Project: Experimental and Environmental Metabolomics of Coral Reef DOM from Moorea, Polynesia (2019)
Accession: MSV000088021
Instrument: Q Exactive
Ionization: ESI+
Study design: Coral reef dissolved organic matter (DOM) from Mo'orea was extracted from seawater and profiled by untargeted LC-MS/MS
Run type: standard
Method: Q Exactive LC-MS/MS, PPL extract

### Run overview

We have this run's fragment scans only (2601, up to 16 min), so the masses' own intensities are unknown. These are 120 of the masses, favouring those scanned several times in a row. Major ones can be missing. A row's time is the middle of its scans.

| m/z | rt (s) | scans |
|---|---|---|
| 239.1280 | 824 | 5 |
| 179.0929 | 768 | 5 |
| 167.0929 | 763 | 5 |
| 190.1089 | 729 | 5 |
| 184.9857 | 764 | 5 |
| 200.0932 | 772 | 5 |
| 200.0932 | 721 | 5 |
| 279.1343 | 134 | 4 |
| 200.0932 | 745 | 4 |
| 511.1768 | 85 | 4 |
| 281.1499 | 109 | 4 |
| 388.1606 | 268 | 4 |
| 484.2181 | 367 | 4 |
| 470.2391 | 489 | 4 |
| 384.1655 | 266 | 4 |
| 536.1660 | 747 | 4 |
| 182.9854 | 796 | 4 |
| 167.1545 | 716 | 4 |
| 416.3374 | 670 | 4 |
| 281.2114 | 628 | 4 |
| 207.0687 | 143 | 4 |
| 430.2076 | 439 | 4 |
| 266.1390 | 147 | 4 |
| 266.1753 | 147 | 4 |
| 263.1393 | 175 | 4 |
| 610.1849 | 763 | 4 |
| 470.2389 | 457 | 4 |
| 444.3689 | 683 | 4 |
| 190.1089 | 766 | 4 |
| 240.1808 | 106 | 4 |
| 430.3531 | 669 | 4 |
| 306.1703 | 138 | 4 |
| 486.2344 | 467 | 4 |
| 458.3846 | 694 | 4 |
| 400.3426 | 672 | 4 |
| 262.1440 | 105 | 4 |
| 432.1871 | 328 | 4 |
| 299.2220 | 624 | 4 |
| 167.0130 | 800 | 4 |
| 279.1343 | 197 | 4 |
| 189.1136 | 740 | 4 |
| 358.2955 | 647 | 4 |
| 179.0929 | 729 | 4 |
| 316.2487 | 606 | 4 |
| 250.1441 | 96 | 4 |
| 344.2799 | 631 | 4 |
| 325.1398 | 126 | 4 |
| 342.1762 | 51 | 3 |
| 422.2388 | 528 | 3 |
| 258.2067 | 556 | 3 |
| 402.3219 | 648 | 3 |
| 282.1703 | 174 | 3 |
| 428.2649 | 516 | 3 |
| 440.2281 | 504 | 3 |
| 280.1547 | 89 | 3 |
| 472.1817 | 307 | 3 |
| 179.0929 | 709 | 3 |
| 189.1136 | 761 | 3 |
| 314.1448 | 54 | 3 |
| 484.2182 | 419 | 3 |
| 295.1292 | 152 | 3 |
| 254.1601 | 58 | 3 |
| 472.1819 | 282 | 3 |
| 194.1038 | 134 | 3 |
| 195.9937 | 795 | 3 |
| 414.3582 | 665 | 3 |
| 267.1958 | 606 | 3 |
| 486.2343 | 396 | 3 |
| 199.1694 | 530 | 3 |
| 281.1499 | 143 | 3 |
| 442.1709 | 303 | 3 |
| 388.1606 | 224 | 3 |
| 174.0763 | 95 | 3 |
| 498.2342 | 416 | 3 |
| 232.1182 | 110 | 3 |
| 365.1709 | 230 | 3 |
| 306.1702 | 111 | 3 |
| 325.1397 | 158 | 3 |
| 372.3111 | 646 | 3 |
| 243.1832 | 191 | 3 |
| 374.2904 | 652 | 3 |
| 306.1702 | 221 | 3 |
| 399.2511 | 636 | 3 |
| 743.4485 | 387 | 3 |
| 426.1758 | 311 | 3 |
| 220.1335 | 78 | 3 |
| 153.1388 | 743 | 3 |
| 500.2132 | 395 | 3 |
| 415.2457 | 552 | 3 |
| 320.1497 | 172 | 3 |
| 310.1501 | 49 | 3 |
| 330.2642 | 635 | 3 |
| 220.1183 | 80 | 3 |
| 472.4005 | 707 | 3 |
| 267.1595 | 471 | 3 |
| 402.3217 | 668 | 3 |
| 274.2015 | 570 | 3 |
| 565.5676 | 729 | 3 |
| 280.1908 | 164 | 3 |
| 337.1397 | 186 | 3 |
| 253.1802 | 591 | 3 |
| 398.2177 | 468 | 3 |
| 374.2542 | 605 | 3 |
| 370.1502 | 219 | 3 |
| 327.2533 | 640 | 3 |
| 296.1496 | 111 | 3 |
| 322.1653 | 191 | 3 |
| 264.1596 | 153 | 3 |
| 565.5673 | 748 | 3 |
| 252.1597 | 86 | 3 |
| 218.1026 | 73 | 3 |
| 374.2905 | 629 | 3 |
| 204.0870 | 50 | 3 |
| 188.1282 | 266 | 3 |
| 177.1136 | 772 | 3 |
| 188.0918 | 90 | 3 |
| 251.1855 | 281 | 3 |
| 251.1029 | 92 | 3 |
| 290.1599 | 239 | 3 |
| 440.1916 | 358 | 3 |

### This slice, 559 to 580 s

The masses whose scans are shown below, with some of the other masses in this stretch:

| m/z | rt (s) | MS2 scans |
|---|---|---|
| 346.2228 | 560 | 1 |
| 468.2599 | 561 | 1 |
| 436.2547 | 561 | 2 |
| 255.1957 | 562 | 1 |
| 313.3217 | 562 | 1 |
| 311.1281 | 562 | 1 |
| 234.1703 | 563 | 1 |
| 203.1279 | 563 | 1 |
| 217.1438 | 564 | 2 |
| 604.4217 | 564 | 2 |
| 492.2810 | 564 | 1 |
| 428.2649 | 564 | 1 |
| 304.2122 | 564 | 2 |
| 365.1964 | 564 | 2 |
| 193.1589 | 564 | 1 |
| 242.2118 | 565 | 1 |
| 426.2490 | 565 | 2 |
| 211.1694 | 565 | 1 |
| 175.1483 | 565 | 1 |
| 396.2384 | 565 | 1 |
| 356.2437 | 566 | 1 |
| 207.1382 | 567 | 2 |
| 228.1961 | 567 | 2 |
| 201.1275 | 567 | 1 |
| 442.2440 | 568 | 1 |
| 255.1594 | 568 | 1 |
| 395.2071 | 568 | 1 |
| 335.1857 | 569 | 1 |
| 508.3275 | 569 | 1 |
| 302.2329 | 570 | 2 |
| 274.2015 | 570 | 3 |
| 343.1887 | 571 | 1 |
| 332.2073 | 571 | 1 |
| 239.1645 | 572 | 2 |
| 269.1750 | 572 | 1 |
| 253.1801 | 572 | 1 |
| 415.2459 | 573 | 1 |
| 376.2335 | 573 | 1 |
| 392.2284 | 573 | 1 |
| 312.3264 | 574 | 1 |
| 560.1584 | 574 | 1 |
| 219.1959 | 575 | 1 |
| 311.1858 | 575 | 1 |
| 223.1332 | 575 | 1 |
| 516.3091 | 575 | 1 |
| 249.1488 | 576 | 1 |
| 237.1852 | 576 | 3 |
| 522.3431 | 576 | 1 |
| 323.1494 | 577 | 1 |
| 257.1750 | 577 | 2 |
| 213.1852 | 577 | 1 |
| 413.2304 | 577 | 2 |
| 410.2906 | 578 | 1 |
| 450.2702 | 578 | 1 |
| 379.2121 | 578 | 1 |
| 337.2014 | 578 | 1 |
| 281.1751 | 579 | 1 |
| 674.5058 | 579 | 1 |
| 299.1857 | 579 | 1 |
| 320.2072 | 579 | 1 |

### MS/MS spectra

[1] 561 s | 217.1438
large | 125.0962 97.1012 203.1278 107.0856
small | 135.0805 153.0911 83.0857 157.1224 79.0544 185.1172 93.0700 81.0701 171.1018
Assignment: Likely Dimethyl azelate, COC(=O)CCCCCCCC(=O)OC (C11H20O4, [M+H]+). Likely class: Fatty Acyls.
Ranked candidates for C11H20O4 [M+H]+:
  Dimethyl azelate, COC(=O)CCCCCCCC(=O)OC 0.71
  10-Methoxy-10-oxodecanoic acid, COC(=O)CCCCCCCCC(=O)O 0.04
  something else 0.25
Fragment ions:
  m/z 203.1278 C10H19O4+ loss of CH2
  m/z 185.1172 C10H17O3+ loss of CH4O
  m/z 171.1018 C9H15O3+ loss of C2H6O
  m/z 157.1224 C9H17O2+ (*CCCCCCCC(=O)OC)
  m/z 153.0911 C9H13O2+
  m/z 135.0805 C9H11O+
  m/z 125.0962 C8H13O+ loss of C3H8O3
  m/z 107.0856 C8H11+
  m/z 97.1012 C7H13+
  m/z 93.0700 C7H9+
  m/z 83.0857 C6H11+
  m/z 81.0701 C6H9+
  m/z 79.0544 C6H7+

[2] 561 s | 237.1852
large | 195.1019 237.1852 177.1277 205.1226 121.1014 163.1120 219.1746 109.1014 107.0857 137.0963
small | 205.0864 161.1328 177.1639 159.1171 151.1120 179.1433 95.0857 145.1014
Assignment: The ion is C15H25O2+.
Fragment ions:
  m/z 237.1852 C15H25O2+ precursor
  m/z 219.1746 C15H23O+ loss of H2O
  m/z 179.1433 C12H19O+ loss of C3H6O
  m/z 177.1639 C13H21+ loss of C2H4O2
  m/z 177.1277 C12H17O+ loss of C3H8O
  m/z 163.1120 C11H15O+ loss of C4H10O
  m/z 161.1328 C12H17+ loss of C3H8O2
  m/z 159.1171 C12H15+
  m/z 151.1120 C10H15O+ loss of C5H10O
  m/z 137.0963 C9H13O+
  m/z 121.1014 C9H13+
  m/z 109.1014 C8H13+
  m/z 107.0857 C8H11+
  m/z 95.0857 C7H11+

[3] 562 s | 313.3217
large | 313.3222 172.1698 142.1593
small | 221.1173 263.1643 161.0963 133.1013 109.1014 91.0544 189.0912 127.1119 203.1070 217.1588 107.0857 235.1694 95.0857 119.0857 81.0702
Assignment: Ion formula probably C19H41N2O+.
Fragment ions:
  m/z 313.3222 C19H41N2O+ precursor
  m/z 172.1698 C10H22NO+
  m/z 142.1593 C9H20N+
  m/z 133.1013 C10H13+
  m/z 127.1119 C8H15O+
  m/z 119.0857 C9H11+
  m/z 109.1014 C8H13+
  m/z 107.0857 C8H11+
  m/z 95.0857 C7H11+
  m/z 91.0544 C7H7+
  m/z 81.0702 C6H9+

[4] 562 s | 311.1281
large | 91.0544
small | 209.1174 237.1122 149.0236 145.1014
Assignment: The ion is C19H19O4+.
Fragment ions:
  m/z 149.0236 C8H5O3+
  m/z 145.1014 C11H13+
  m/z 91.0544 C7H7+

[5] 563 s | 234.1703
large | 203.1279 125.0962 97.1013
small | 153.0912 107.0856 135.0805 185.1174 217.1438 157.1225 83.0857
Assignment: Elutes with scan 1, and the two masses fit one molecule, C11H20O4, as [M+H]+ there and [M+NH4]+ here. Tentatively Dimethyl azelate, COC(=O)CCCCCCCC(=O)OC (C11H20O4, [M+NH4]+). Likely class: Fatty Acyls.
Ranked candidates for C11H20O4 [M+NH4]+:
  Dimethyl azelate, COC(=O)CCCCCCCC(=O)OC 0.52
  10-Methoxy-10-oxodecanoic acid, COC(=O)CCCCCCCCC(=O)O 0.06
  something else 0.42
Fragment ions:
  m/z 217.1438 C11H21O4+ loss of NH3
  m/z 203.1279 C10H19O4+ loss of CH5N
  m/z 185.1174 C10H17O3+
  m/z 157.1225 C9H17O2+ loss of C2H7NO2
  m/z 153.0912 C9H13O2+
  m/z 135.0805 C9H11O+
  m/z 125.0962 C8H13O+
  m/z 107.0856 C8H11+
  m/z 97.1013 C7H13+
  m/z 83.0857 C6H11+

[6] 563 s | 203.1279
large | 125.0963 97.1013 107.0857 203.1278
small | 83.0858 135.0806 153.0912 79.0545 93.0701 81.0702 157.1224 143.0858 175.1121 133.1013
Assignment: The ion is C10H19O4+. May be an in-source fragment.
Fragment ions:
  m/z 203.1278 C10H19O4+ precursor
  m/z 157.1224 C9H17O2+ loss of CH2O2
  m/z 153.0912 C9H13O2+
  m/z 135.0806 C9H11O+
  m/z 125.0963 C8H13O+ loss of C2H6O3
  m/z 107.0857 C8H11+
  m/z 97.1013 C7H13+
  m/z 93.0701 C7H9+
  m/z 83.0858 C6H11+
  m/z 81.0702 C6H9+
  m/z 79.0545 C6H7+

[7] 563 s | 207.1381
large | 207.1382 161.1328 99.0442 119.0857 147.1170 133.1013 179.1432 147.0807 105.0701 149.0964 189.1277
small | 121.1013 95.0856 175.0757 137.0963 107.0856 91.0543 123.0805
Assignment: The ion is C13H19O2+.
Fragment ions:
  m/z 207.1382 C13H19O2+ precursor
  m/z 189.1277 C13H17O+ loss of H2O
  m/z 179.1432 C12H19O+ loss of CO
  m/z 161.1328 C12H17+ loss of CH2O2
  m/z 149.0964 C10H13O+ loss of C3H6O
  m/z 147.1170 C11H15+ loss of C2H4O2
  m/z 147.0807 C10H11O+ loss of C3H8O
  m/z 137.0963 C9H13O+ loss of C4H6O
  m/z 133.1013 C10H13+ loss of C3H6O2
  m/z 123.0805 C8H11O+ loss of C5H8O
  m/z 121.1013 C9H13+ loss of C4H6O2
  m/z 119.0857 C9H11+ loss of C4H8O2
  m/z 107.0856 C8H11+
  m/z 105.0701 C8H9+
  m/z 99.0442 C5H7O2+
  m/z 95.0856 C7H11+
  m/z 91.0543 C7H7+

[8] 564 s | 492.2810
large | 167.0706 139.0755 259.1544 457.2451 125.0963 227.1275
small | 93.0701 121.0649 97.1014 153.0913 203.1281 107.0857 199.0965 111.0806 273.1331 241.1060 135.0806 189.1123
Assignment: C23H42NO10+; most likely C23H38O10 as [M+NH4]+. No structure assigned.
Fragment ions:
  m/z 457.2451 C23H37O9+ loss of H2O + NH3
  m/z 273.1331 C13H21O6+
  m/z 259.1544 C13H23O5+
  m/z 227.1275 C12H19O4+
  m/z 203.1281 C10H19O4+
  m/z 199.0965 C10H15O4+
  m/z 189.1123 C9H17O4+
  m/z 167.0706 C9H11O3+
  m/z 153.0913 C9H13O2+
  m/z 139.0755 C8H11O2+
  m/z 135.0806 C9H11O+
  m/z 125.0963 C8H13O+
  m/z 121.0649 C8H9O+
  m/z 111.0806 C7H11O+
  m/z 107.0857 C8H11+
  m/z 97.1014 C7H13+
  m/z 93.0701 C7H9+

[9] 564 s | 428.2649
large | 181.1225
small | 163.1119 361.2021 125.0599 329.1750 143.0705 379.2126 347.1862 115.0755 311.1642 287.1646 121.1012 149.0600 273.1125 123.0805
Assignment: C22H38NO7+; most likely C22H34O7 as [M+NH4]+. No structure assigned.
Fragment ions:
  m/z 379.2126 C21H31O6+
  m/z 361.2021 C21H29O5+
  m/z 347.1862 C20H27O5+
  m/z 329.1750 C20H25O4+
  m/z 311.1642 C20H23O3+
  m/z 181.1225 C11H17O2+
  m/z 163.1119 C11H15O+
  m/z 149.0600 C9H9O2+
  m/z 143.0705 C7H11O3+
  m/z 125.0599 C7H9O2+
  m/z 123.0805 C8H11O+
  m/z 121.1012 C9H13+
  m/z 115.0755 C6H11O2+

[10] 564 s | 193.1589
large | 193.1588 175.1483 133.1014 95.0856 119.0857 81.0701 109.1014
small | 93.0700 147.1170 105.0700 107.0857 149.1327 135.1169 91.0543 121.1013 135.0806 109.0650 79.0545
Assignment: The ion is C13H21O+. May be an in-source fragment.
Fragment ions:
  m/z 193.1588 C13H21O+ precursor
  m/z 175.1483 C13H19+ loss of H2O
  m/z 149.1327 C11H17+ loss of C2H4O
  m/z 147.1170 C11H15+ loss of C2H6O
  m/z 135.1169 C10H15+ loss of C3H6O
  m/z 135.0806 C9H11O+ loss of C4H10
  m/z 133.1014 C10H13+ loss of C3H8O
  m/z 121.1013 C9H13+ loss of C4H8O
  m/z 119.0857 C9H11+ loss of C4H10O
  m/z 109.1014 C8H13+ loss of C5H8O
  m/z 109.0650 C7H9O+ loss of C6H12
  m/z 107.0857 C8H11+ loss of C5H10O
  m/z 105.0700 C8H9+ loss of C5H12O
  m/z 95.0856 C7H11+ loss of C6H10O
  m/z 93.0700 C7H9+
  m/z 91.0543 C7H7+
  m/z 81.0701 C6H9+
  m/z 79.0545 C6H7+

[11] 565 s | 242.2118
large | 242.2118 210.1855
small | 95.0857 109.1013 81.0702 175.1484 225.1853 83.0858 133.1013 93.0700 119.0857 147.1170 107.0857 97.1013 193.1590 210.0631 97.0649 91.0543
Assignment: The ion is C14H28NO2+.
Fragment ions:
  m/z 242.2118 C14H28NO2+ precursor
  m/z 225.1853 C14H25O2+ loss of NH3
  m/z 210.1855 C13H24NO+ loss of CH4O
  m/z 193.1590 C13H21O+
  m/z 175.1484 C13H19+
  m/z 147.1170 C11H15+
  m/z 133.1013 C10H13+
  m/z 119.0857 C9H11+
  m/z 109.1013 C8H13+
  m/z 107.0857 C8H11+
  m/z 97.1013 C7H13+
  m/z 97.0649 C6H9O+
  m/z 95.0857 C7H11+
  m/z 93.0700 C7H9+
  m/z 91.0543 C7H7+
  m/z 83.0858 C6H11+
  m/z 81.0702 C6H9+

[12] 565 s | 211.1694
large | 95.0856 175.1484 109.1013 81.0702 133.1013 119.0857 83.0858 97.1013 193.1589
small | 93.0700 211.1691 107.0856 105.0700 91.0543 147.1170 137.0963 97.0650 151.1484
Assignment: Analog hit: 3-hydroxylauric acid | CCCCCCCCCC(O)CC(=O)O | [M+H-H2O]+ | delta +12.0000 | +C. That gives C13H23O2+. The scaffold is a hypothesis.
Fragment ions:
  m/z 211.1691 C13H23O2+ precursor
  m/z 193.1589 C13H21O+ loss of H2O
  m/z 175.1484 C13H19+ loss of 2 H2O
  m/z 151.1484 C11H19+ loss of C2H4O2
  m/z 147.1170 C11H15+
  m/z 137.0963 C9H13O+ loss of C4H10O
  m/z 133.1013 C10H13+
  m/z 109.1013 C8H13+
  m/z 107.0856 C8H11+
  m/z 105.0700 C8H9+
  m/z 97.1013 C7H13+
  m/z 97.0650 C6H9O+
  m/z 95.0856 C7H11+
  m/z 93.0700 C7H9+
  m/z 91.0543 C7H7+
  m/z 83.0858 C6H11+
  m/z 81.0702 C6H9+

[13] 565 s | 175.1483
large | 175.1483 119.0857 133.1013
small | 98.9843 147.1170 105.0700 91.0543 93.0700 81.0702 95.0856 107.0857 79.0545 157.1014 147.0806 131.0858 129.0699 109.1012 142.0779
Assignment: The ion is C13H19+.
Ranked candidates for C13H20O [M+H-H2O]+:
  Ionone, CC(=O)C=CC1C(C)=CCCC1(C)C 0.10
  2,4,7-Tridecatrienal, CCCCCC=CCC=CC=CC=O 0.06
  CCC=CC=CC=CC=CC(O)CC (in silico) 0.04
  6-prop-1-en-2-yl-2,3,4,4a,5,6,7,8-octahydronaphthalen-2-ol, C=C(C)C1CCC2=CC(O)CCC2C1 0.04
  C=CC=CCC(O)C=CC=CCCC (in silico) 0.03
  something else 0.73
Fragment ions:
  m/z 175.1483 C13H19+ precursor
  m/z 147.1170 C11H15+ loss of C2H4
  m/z 133.1013 C10H13+ loss of C3H6
  m/z 131.0858 C10H11+ loss of C3H8
  m/z 119.0857 C9H11+ loss of C4H8
  m/z 109.1012 C8H13+ loss of C5H6
  m/z 107.0857 C8H11+ loss of C5H8
  m/z 105.0700 C8H9+ loss of C5H10
  m/z 95.0856 C7H11+ loss of C6H8
  m/z 93.0700 C7H9+ loss of C6H10
  m/z 91.0543 C7H7+ loss of C6H12
  m/z 81.0702 C6H9+ loss of C7H10
  m/z 79.0545 C6H7+ loss of C7H12

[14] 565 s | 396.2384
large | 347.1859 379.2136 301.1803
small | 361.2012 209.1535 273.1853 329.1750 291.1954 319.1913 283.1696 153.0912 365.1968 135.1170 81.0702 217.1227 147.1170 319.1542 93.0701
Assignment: C21H34NO6+; most likely C21H30O6 as [M+NH4]+. No structure assigned.
Fragment ions:
  m/z 365.1968 C20H29O6+ loss of CH5N
  m/z 361.2012 C21H29O5+ loss of H2O + NH3
  m/z 347.1859 C20H27O5+
  m/z 329.1750 C20H25O4+
  m/z 319.1913 C19H27O4+ loss of C2H7NO2
  m/z 319.1542 C18H23O5+
  m/z 301.1803 C19H25O3+
  m/z 291.1954 C18H27O3+
  m/z 283.1696 C19H23O2+
  m/z 273.1853 C18H25O2+
  m/z 217.1227 C14H17O2+
  m/z 209.1535 C13H21O2+
  m/z 153.0912 C9H13O2+
  m/z 147.1170 C11H15+
  m/z 135.1170 C10H15+
  m/z 93.0701 C7H9+
  m/z 81.0702 C6H9+

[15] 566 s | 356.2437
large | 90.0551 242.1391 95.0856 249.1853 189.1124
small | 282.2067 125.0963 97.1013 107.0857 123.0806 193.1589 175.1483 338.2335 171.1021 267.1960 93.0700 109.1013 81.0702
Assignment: C19H34NO5+; most likely C19H33NO5 as [M+H]+. No structure assigned. Likely class: Carboxylic acids and derivatives.
Fragment ions:
  m/z 338.2335 C19H32NO4+ loss of H2O
  m/z 282.2067 C16H28NO3+ loss of C3H6O2
  m/z 267.1960 C16H27O3+ loss of C3H7NO2
  m/z 249.1853 C16H25O2+
  m/z 242.1391 C12H20NO4+
  m/z 193.1589 C13H21O+
  m/z 189.1124 C9H17O4+
  m/z 175.1483 C13H19+
  m/z 171.1021 C9H15O3+
  m/z 125.0963 C8H13O+
  m/z 123.0806 C8H11O+
  m/z 109.1013 C8H13+
  m/z 107.0857 C8H11+
  m/z 97.1013 C7H13+
  m/z 95.0856 C7H11+
  m/z 93.0700 C7H9+
  m/z 90.0551 C3H8NO2+
  m/z 81.0702 C6H9+

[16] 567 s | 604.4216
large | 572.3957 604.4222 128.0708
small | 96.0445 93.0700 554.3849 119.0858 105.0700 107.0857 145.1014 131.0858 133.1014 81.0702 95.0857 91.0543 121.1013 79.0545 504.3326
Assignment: The ion is C35H58NO7+.
Fragment ions:
  m/z 604.4222 C35H58NO7+ precursor
  m/z 572.3957 C34H54NO6+ loss of CH4O
  m/z 554.3849 C34H52NO5+
  m/z 504.3326 C29H46NO6+
  m/z 145.1014 C11H13+
  m/z 133.1014 C10H13+
  m/z 131.0858 C10H11+
  m/z 128.0708 C6H10NO2+
  m/z 121.1013 C9H13+
  m/z 119.0858 C9H11+
  m/z 107.0857 C8H11+
  m/z 105.0700 C8H9+
  m/z 96.0445 C5H6NO+
  m/z 95.0857 C7H11+
  m/z 93.0700 C7H9+
  m/z 91.0543 C7H7+
  m/z 81.0702 C6H9+
  m/z 79.0545 C6H7+

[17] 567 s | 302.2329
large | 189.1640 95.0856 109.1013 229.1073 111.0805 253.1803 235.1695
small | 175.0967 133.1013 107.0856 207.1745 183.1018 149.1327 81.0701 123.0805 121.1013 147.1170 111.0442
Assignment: C16H32NO4+; most likely C16H28O4 as [M+NH4]+. No structure assigned.
Fragment ions:
  m/z 253.1803 C15H25O3+
  m/z 235.1695 C15H23O2+
  m/z 207.1745 C14H23O+
  m/z 189.1640 C14H21+
  m/z 175.0967 C8H15O4+
  m/z 149.1327 C11H17+
  m/z 147.1170 C11H15+
  m/z 133.1013 C10H13+
  m/z 123.0805 C8H11O+
  m/z 121.1013 C9H13+
  m/z 111.0805 C7H11O+
  m/z 111.0442 C6H7O2+
  m/z 109.1013 C8H13+
  m/z 107.0856 C8H11+
  m/z 95.0856 C7H11+
  m/z 81.0701 C6H9+

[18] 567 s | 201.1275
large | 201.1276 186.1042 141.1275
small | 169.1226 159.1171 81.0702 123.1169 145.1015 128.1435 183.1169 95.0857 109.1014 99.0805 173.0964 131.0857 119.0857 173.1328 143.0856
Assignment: The ion is C14H17O+.
Fragment ions:
  m/z 201.1276 C14H17O+ precursor
  m/z 186.1042 C13H14O+•
  m/z 183.1169 C14H15+ loss of H2O
  m/z 173.1328 C13H17+ loss of CO
  m/z 173.0964 C12H13O+ loss of C2H4
  m/z 159.1171 C12H15+ loss of C2H2O
  m/z 145.1015 C11H13+ loss of C3H4O
  m/z 143.0856 C11H11+ loss of C3H6O
  m/z 131.0857 C10H11+ loss of C4H6O
  m/z 119.0857 C9H11+ loss of C5H6O
  m/z 109.1014 C8H13+ loss of C6H4O
  m/z 99.0805 C6H11O+
  m/z 95.0857 C7H11+
  m/z 81.0702 C6H9+

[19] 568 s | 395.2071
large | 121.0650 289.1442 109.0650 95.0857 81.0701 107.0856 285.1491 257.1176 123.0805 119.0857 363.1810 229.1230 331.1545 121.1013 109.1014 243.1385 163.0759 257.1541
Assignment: C21H31O7+; most likely C21H30O7 as [M+H]+. No structure assigned.
Fragment ions:
  m/z 363.1810 C20H27O6+ loss of CH4O
  m/z 331.1545 C19H23O5+
  m/z 289.1442 C17H21O4+
  m/z 285.1491 C18H21O3+
  m/z 257.1541 C17H21O2+
  m/z 243.1385 C16H19O2+
  m/z 229.1230 C15H17O2+
  m/z 163.0759 C10H11O2+
  m/z 123.0805 C8H11O+
  m/z 121.1013 C9H13+
  m/z 121.0650 C8H9O+
  m/z 119.0857 C9H11+
  m/z 109.1014 C8H13+
  m/z 109.0650 C7H9O+
  m/z 107.0856 C8H11+
  m/z 95.0857 C7H11+
  m/z 81.0701 C6H9+

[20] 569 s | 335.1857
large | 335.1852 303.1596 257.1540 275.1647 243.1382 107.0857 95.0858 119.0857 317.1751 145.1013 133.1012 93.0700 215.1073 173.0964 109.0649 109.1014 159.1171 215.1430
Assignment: The ion is C19H27O5+.
Fragment ions:
  m/z 335.1852 C19H27O5+ precursor
  m/z 317.1751 C19H25O4+ loss of H2O
  m/z 303.1596 C18H23O4+ loss of CH4O
  m/z 275.1647 C17H23O3+ loss of C2H4O2
  m/z 257.1540 C17H21O2+ loss of C2H6O3
  m/z 243.1382 C16H19O2+ loss of C3H8O3
  m/z 215.1430 C15H19O+
  m/z 215.1073 C14H15O2+
  m/z 173.0964 C12H13O+
  m/z 159.1171 C12H15+
  m/z 145.1013 C11H13+
  m/z 133.1012 C10H13+
  m/z 119.0857 C9H11+
  m/z 109.1014 C8H13+
  m/z 109.0649 C7H9O+
  m/z 107.0857 C8H11+
  m/z 95.0858 C7H11+
  m/z 93.0700 C7H9+

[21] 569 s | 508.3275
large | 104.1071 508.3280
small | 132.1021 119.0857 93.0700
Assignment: The ion is C28H46NO7+.
Fragment ions:
  m/z 508.3280 C28H46NO7+ precursor
  m/z 132.1021 C6H14NO2+
  m/z 119.0857 C9H11+
  m/z 104.1071 C5H14NO+
  m/z 93.0700 C7H9+

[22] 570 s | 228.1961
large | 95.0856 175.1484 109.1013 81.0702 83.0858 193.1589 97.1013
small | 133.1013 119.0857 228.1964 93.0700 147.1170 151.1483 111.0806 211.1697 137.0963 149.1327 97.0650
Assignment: The ion is C13H26NO2+. Likely class: Fatty Acyls.
Fragment ions:
  m/z 228.1964 C13H26NO2+ precursor
  m/z 211.1697 C13H23O2+ loss of NH3
  m/z 193.1589 C13H21O+ loss of H2O + NH3
  m/z 175.1484 C13H19+ loss of 2 H2O + NH3
  m/z 151.1483 C11H19+ loss of C2H7NO2
  m/z 149.1327 C11H17+
  m/z 147.1170 C11H15+
  m/z 133.1013 C10H13+
  m/z 119.0857 C9H11+
  m/z 111.0806 C7H11O+
  m/z 109.1013 C8H13+
  m/z 97.1013 C7H13+
  m/z 97.0650 C6H9O+
  m/z 95.0856 C7H11+
  m/z 93.0700 C7H9+
  m/z 83.0858 C6H11+
  m/z 81.0702 C6H9+

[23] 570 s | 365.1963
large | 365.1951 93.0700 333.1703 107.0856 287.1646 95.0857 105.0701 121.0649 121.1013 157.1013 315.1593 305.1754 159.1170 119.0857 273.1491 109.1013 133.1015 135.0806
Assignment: The ion is best explained as C20H29O6+.
Fragment ions:
  m/z 365.1951 C20H29O6+ precursor
  m/z 333.1703 C19H25O5+ loss of CH4O
  m/z 315.1593 C19H23O4+
  m/z 305.1754 C18H25O4+ loss of C2H4O2
  m/z 287.1646 C18H23O3+ loss of C2H6O3
  m/z 273.1491 C17H21O3+ loss of C3H8O3
  m/z 159.1170 C12H15+
  m/z 157.1013 C12H13+
  m/z 135.0806 C9H11O+
  m/z 133.1015 C10H13+
  m/z 121.1013 C9H13+
  m/z 121.0649 C8H9O+
  m/z 119.0857 C9H11+
  m/z 109.1013 C8H13+
  m/z 107.0856 C8H11+
  m/z 105.0701 C8H9+
  m/z 95.0857 C7H11+
  m/z 93.0700 C7H9+

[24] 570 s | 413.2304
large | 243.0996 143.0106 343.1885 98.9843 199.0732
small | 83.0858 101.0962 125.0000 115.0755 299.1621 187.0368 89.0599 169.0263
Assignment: C18H38O8P+; most likely C18H37O8P as [M+H]+. No structure assigned. Likely class: Organic phosphoric acids and derivatives.
Fragment ions:
  m/z 343.1885 C14H32O7P+ loss of C4H6O
  m/z 299.1621 C12H28O6P+
  m/z 243.0996 C8H20O6P+
  m/z 199.0732 C6H16O5P+
  m/z 187.0368 C4H12O6P+
  m/z 169.0263 C4H10O5P+
  m/z 143.0106 C2H8O5P+
  m/z 125.0000 C2H6O4P+
  m/z 115.0755 C6H11O2+
  m/z 101.0962 C6H13O+
  m/z 98.9843 H4O4P+
  m/z 89.0599 C4H9O2+
  m/z 83.0858 C6H11+

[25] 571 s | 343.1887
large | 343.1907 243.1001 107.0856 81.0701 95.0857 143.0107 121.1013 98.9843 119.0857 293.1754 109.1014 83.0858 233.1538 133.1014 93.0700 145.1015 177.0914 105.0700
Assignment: Ion formula probably C19H28NaO4+.
Fragment ions:
  m/z 343.1907 C19H28NaO4+ precursor
  m/z 293.1754 C17H25O4+ loss of C2H3Na
  m/z 243.1001 C13H16NaO3+
  m/z 233.1538 C15H21O2+
  m/z 177.0914 C11H13O2+
  m/z 145.1015 C11H13+
  m/z 143.0107 C7H4NaO2+
  m/z 133.1014 C10H13+
  m/z 121.1013 C9H13+
  m/z 119.0857 C9H11+
  m/z 109.1014 C8H13+
  m/z 107.0856 C8H11+
  m/z 105.0700 C8H9+
  m/z 95.0857 C7H11+
  m/z 93.0700 C7H9+
  m/z 83.0858 C6H11+
  m/z 81.0701 C6H9+

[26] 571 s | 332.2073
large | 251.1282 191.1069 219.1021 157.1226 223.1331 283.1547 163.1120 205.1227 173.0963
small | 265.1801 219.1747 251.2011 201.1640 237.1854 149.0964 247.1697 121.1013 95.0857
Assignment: C16H30NO6+; most likely C16H26O6 as [M+NH4]+. No structure assigned.
Fragment ions:
  m/z 283.1547 C15H23O5+
  m/z 251.1282 C14H19O4+
  m/z 237.1854 C15H25O2+ loss of CH5NO4
  m/z 223.1331 C13H19O3+
  m/z 219.1747 C15H23O+
  m/z 219.1021 C13H15O3+
  m/z 205.1227 C13H17O2+
  m/z 201.1640 C15H21+
  m/z 173.0963 C12H13O+
  m/z 163.1120 C11H15O+
  m/z 157.1226 C9H17O2+
  m/z 149.0964 C10H13O+
  m/z 121.1013 C9H13+
  m/z 95.0857 C7H11+

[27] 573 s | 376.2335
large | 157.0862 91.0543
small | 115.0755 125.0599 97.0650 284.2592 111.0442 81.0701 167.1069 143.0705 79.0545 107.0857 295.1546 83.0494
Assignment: C18H34NO7+; most likely C18H30O7 as [M+NH4]+. No structure assigned.
Fragment ions:
  m/z 295.1546 C16H23O5+
  m/z 167.1069 C10H15O2+
  m/z 157.0862 C8H13O3+
  m/z 143.0705 C7H11O3+
  m/z 125.0599 C7H9O2+
  m/z 115.0755 C6H11O2+
  m/z 111.0442 C6H7O2+
  m/z 107.0857 C8H11+
  m/z 97.0650 C6H9O+
  m/z 91.0543 C7H7+
  m/z 83.0494 C5H7O+
  m/z 81.0701 C6H9+
  m/z 79.0545 C6H7+

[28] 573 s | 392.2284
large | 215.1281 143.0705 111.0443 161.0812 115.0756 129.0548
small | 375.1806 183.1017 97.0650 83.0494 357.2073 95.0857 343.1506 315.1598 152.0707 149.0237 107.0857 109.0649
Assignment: C18H34NO8+; most likely C18H30O8 as [M+NH4]+. No structure assigned.
Fragment ions:
  m/z 215.1281 C11H19O4+
  m/z 183.1017 C10H15O3+
  m/z 161.0812 C7H13O4+
  m/z 152.0707 C8H10NO2+
  m/z 149.0237 C8H5O3+
  m/z 143.0705 C7H11O3+
  m/z 129.0548 C6H9O3+
  m/z 115.0756 C6H11O2+
  m/z 111.0443 C6H7O2+
  m/z 109.0649 C7H9O+
  m/z 107.0857 C8H11+
  m/z 97.0650 C6H9O+
  m/z 95.0857 C7H11+
  m/z 83.0494 C5H7O+

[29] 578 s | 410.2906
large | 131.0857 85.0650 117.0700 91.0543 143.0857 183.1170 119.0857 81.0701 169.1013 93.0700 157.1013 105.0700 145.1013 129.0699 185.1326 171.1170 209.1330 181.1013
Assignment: The ion is C23H40NO5+.
Fragment ions:
  m/z 209.1330 C16H17+
  m/z 185.1326 C14H17+
  m/z 183.1170 C14H15+
  m/z 181.1013 C14H13+
  m/z 171.1170 C13H15+
  m/z 169.1013 C13H13+
  m/z 157.1013 C12H13+
  m/z 145.1013 C11H13+
  m/z 143.0857 C11H11+
  m/z 131.0857 C10H11+
  m/z 129.0699 C10H9+
  m/z 119.0857 C9H11+
  m/z 117.0700 C9H9+
  m/z 105.0700 C8H9+
  m/z 93.0700 C7H9+
  m/z 91.0543 C7H7+
  m/z 85.0650 C5H9O+
  m/z 81.0701 C6H9+

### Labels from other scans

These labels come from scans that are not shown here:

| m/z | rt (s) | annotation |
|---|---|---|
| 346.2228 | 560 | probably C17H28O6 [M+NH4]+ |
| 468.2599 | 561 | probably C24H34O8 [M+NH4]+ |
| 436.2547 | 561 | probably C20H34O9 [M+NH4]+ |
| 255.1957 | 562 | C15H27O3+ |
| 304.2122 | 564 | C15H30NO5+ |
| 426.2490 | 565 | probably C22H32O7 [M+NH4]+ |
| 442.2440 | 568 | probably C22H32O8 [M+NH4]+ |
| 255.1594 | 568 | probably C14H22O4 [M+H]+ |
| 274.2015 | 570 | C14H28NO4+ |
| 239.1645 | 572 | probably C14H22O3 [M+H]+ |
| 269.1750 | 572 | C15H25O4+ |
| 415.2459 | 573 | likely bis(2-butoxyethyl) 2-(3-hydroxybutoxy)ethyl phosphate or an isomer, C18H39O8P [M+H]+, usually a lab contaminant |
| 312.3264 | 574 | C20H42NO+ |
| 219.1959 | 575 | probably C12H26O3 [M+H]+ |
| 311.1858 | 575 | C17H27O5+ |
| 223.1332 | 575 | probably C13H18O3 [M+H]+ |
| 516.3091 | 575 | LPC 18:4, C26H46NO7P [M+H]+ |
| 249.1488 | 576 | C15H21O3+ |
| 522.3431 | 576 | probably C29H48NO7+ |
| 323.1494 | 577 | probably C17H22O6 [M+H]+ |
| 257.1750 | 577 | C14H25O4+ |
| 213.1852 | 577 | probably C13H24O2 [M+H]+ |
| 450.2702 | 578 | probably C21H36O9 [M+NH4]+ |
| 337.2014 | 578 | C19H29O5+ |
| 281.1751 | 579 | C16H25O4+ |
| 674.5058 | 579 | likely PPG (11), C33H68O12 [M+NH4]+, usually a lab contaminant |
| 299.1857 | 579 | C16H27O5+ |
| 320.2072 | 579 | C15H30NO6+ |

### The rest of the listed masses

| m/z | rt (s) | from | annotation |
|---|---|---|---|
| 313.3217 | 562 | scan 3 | tentatively C19H41N2O+ |
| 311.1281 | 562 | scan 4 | C19H19O4+ |
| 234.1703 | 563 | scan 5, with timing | probably [M+NH4]+ of the molecule that gives 217.1438 (likely Dimethyl azelate) |
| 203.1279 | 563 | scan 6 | C10H19O4+ |
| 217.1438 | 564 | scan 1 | likely Dimethyl azelate, C11H20O4 [M+H]+ |
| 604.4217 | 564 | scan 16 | C35H58NO7+ |
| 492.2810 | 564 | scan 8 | probably C23H38O10 [M+NH4]+ |
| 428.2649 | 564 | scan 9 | probably C22H34O7 [M+NH4]+ |
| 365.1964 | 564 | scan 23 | C20H29O6+ |
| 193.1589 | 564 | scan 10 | C13H21O+ |
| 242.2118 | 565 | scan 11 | C14H28NO2+ |
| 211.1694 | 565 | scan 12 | C13H23O2+ |
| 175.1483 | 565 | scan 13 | C13H19+ |
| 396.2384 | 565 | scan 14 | probably C21H30O6 [M+NH4]+ |
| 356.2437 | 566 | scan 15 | probably C19H33NO5 [M+H]+ |
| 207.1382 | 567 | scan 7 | C13H19O2+ |
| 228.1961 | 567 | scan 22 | C13H26NO2+, in a PEG-type series, so probably a contaminant |
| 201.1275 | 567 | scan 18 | C14H17O+ |
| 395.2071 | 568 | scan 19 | probably C21H30O7 [M+H]+ |
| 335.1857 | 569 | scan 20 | C19H27O5+ |
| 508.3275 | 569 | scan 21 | C28H46NO7+ |
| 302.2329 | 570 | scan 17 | probably C16H28O4 [M+NH4]+ |
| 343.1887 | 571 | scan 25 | tentatively C19H28NaO4+ |
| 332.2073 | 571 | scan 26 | probably C16H26O6 [M+NH4]+ |
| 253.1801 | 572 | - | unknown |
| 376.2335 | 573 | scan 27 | probably C18H30O7 [M+NH4]+ |
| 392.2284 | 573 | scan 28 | probably C18H30O8 [M+NH4]+ |
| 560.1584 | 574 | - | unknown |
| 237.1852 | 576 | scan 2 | C15H25O2+ |
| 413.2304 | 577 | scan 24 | probably C18H37O8P [M+H]+ |
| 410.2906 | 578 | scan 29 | C23H40NO5+ |
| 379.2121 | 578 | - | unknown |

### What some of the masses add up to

- At 564 s, 2 masses probably come from one molecule, likely Dimethyl azelate (C11H20O4): 217.1438 [M+H]+ and 234.1703 [M+NH4]+.